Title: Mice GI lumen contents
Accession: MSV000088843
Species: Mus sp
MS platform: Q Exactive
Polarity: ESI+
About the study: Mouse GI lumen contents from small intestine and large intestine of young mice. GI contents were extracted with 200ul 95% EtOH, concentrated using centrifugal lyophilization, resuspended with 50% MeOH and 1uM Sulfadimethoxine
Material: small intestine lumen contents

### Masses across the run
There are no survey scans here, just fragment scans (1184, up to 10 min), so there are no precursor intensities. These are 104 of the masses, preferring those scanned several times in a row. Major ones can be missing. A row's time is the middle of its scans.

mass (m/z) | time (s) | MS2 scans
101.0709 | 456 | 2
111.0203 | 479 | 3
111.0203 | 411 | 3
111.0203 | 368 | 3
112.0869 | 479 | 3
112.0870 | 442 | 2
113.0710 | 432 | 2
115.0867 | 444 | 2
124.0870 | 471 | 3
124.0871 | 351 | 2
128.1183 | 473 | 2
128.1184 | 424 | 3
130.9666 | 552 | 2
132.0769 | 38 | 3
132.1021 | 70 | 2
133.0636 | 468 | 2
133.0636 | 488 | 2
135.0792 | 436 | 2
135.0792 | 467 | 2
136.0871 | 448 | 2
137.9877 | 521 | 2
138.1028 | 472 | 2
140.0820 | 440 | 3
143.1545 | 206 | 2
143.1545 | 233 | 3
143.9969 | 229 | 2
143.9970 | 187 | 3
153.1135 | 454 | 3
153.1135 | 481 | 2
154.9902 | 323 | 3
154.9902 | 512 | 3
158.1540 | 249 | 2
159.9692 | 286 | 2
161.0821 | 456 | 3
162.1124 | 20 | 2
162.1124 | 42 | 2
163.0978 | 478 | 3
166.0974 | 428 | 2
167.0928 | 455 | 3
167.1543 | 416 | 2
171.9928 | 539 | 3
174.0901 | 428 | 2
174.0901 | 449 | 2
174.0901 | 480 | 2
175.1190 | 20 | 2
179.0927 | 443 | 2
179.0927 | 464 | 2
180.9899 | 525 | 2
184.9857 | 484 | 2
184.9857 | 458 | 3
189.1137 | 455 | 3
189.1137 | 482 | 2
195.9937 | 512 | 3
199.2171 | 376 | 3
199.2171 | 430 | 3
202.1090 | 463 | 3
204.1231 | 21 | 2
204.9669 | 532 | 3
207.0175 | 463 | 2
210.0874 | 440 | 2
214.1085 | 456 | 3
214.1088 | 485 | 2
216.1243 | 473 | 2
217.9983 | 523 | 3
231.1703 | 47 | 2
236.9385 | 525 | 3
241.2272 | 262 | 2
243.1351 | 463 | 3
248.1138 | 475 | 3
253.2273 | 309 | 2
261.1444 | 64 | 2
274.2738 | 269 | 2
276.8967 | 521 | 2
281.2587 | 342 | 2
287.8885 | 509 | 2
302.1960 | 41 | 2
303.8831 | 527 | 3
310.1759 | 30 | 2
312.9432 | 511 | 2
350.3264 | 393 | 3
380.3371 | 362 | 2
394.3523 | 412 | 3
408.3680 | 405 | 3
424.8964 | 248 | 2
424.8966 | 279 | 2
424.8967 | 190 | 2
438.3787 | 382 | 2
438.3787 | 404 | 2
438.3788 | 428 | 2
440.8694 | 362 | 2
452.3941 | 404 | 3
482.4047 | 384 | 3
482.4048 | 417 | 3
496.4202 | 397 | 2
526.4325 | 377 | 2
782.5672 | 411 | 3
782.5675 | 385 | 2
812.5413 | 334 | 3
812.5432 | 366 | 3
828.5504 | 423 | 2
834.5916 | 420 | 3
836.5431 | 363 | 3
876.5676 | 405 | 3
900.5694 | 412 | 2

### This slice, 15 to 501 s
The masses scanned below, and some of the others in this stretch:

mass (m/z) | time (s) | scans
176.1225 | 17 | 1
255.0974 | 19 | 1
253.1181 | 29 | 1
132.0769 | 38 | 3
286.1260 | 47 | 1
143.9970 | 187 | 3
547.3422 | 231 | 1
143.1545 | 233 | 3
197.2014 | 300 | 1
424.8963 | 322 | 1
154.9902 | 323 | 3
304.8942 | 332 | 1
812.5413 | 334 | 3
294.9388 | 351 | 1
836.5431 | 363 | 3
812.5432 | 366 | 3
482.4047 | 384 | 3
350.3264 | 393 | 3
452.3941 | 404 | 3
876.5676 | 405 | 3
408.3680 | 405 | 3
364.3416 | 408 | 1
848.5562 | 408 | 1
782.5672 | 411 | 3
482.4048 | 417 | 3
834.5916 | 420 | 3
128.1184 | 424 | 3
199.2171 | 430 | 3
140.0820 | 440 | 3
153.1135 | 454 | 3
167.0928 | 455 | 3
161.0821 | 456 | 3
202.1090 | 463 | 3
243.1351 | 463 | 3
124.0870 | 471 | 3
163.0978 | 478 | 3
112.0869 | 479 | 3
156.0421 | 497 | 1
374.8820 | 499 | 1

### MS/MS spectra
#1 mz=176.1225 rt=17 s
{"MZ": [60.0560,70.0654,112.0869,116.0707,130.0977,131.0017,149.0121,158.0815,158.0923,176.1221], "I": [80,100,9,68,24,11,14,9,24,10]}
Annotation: Tentatively Arginine, NC(N)=NCCCC(N)C(=O)O (C6H14N4O2, [M+H]+). What was isolated is the M+1 isotope of that ion.

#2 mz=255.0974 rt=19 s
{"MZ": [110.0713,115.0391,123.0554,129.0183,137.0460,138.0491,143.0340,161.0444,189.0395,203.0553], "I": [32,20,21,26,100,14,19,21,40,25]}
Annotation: Composition C11H15N2O5+; not identified further. This scan alone may not settle the call.

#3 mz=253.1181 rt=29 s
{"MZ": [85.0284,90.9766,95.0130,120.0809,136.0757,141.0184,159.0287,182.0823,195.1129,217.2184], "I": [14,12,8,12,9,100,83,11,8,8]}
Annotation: Best ion formula, uncertain: C12H17N2O4+.
Structure candidates for C12H16N2O4 [M+H]+, most likely first:
- CC(N)C(=O)NC(Cc1ccc(O)cc1)C(=O)O 0.16
- none of these 0.84
Peak formulas, by exact mass:
- 195.1129 C10H15N2O2+ (loss of C2H2O2)
- 141.0184 C6H5O4+ (loss of C6H12N2)
- 136.0757 C8H10NO+ (loss of C4H7NO3)
- 120.0809 C8H10N+ (loss of C4H7NO4)
- 95.0130 C5H3O2+ (loss of C7H14N2O2)
- 85.0284 C4H5O2+ (loss of C8H12N2O2)

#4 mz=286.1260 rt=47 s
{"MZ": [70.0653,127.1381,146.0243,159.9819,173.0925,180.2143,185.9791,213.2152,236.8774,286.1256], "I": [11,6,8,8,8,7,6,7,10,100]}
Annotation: Composition C11H21NNaO6+; not identified further. This ion alone may not settle the call.

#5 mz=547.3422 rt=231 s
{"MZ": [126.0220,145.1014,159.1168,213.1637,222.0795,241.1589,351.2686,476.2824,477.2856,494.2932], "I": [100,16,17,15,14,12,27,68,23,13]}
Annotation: Likely formula C27H47NO7S ([M+NH4]+, ion C27H51N2O7S+). Class: Steroids and steroid derivatives.
Structure candidates for C27H47NO7S [M+NH4]+, most likely first:
- CC(CCCC(=O)NCCS(=O)(=O)O)C1CCC2C3C(O)CC4CC(O)CCC4(C)C3CC(O)C12C (in silico) 0.12
- none of these 0.88
Peak formulas, by exact mass:
- 494.2932 C27H44NO5S+ (loss of 2 H2O + NH3)
- 476.2824 C27H42NO4S+
- 241.1589 C17H21O+
- 222.0795 C8H16NO4S+
- 213.1637 C16H21+
- 159.1168 C12H15+
- 145.1014 C11H13+
- 126.0220 C2H8NO3S+

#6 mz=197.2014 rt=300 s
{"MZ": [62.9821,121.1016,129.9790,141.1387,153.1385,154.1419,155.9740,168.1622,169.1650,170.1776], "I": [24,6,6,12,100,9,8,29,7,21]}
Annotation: Mass differences fit C4H8 to 141.1387. Low-mass fragments fit 153.1385 C9H17N2+, 141.1387 C8H17N2+. Tentative formulas, best first: C12H25N2+, score 0.37. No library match.

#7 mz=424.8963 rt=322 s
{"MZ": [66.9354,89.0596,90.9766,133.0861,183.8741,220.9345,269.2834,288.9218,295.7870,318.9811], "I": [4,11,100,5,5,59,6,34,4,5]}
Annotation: Low-mass fragments fit 133.0861 C6H13O3+, 89.0596 C4H9O2+. No confident formula. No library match.

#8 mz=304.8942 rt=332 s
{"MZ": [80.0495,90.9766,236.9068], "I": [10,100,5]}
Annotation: Reads as inorganic or metal-containing ion.

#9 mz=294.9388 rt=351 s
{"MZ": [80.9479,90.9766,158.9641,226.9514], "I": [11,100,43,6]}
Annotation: Reads as salt cluster ion.

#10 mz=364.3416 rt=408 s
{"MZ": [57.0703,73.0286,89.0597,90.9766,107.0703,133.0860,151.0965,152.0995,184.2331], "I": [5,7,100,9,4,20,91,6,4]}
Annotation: [M+NH4]+ of C20H42O4; a weak lead is 2-[2-(2-tetradecoxyethoxy)ethoxy]ethanol, CCCCCCCCCCCCCCOCCOCCOCCO or something close to it. Class: Organooxygen compounds.
Peak formulas, by exact mass:
- 151.0965 C6H15O4+
- 107.0703 C4H11O3+
- 73.0286 C3H5O2+
- 57.0703 C4H9+

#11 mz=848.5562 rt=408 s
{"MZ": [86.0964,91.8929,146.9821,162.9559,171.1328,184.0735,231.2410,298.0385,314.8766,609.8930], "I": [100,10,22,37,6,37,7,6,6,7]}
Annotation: Tentatively the lipid PC 38:4 (C46H84NO8P, [M+K]+). This ion alone may not settle the call.
Peak formulas, by exact mass:
- 162.9559 C2H5KO4P+
- 86.0964 C5H12N+

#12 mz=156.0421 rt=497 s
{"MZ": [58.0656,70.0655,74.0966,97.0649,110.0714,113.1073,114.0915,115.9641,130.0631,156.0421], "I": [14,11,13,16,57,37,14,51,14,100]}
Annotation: Best ion formula, uncertain: C3H11NO4P+. This spectrum alone may not be enough to confirm it. Some main peaks are unassigned, so the spectrum may be mixed.

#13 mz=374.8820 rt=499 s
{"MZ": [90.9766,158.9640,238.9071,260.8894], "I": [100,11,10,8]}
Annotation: Reads as inorganic or metal-containing ion.

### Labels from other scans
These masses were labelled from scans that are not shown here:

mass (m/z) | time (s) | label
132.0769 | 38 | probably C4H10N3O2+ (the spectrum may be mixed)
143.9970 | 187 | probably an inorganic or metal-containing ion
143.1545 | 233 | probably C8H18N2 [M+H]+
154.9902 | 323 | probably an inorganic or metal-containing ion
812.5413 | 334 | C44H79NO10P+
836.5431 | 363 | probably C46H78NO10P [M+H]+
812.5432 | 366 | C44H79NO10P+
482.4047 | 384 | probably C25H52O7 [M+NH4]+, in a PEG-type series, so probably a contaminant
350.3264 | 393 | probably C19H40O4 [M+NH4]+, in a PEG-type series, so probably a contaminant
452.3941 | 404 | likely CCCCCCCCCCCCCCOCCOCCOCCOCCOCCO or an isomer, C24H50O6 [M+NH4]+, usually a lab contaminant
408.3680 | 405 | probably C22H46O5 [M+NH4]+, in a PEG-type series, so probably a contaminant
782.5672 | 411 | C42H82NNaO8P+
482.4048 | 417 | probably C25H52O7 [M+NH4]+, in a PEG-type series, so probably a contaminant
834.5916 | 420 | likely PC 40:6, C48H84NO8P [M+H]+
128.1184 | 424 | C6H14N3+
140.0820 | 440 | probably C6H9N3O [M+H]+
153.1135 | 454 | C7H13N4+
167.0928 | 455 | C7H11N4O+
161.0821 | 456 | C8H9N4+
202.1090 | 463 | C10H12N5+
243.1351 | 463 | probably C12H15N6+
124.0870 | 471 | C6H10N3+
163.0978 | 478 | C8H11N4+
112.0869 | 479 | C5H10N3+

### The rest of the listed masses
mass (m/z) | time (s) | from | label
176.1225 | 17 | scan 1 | perhaps an isotope peak of C6H15N4O2+
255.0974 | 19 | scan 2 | probably C11H15N2O5+
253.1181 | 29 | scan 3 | tentatively C12H17N2O4+
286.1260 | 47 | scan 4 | probably C11H21NNaO6+
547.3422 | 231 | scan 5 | probably C27H47NO7S [M+NH4]+
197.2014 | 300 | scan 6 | unassigned
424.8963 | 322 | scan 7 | unassigned
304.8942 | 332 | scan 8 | probably an inorganic or metal-containing ion
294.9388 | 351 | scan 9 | probably a salt cluster ion
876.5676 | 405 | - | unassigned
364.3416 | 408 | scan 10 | tentatively 2-[2-(2-tetradecoxyethoxy)ethoxy]ethanol or an isomer, C20H42O4 [M+NH4]+, usually a lab contaminant
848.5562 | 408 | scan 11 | tentatively PC 38:4, C46H84NO8P [M+K]+
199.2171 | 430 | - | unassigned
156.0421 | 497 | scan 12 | tentatively C3H11NO4P+ (the spectrum may be mixed)
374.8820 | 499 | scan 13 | probably an inorganic or metal-containing ion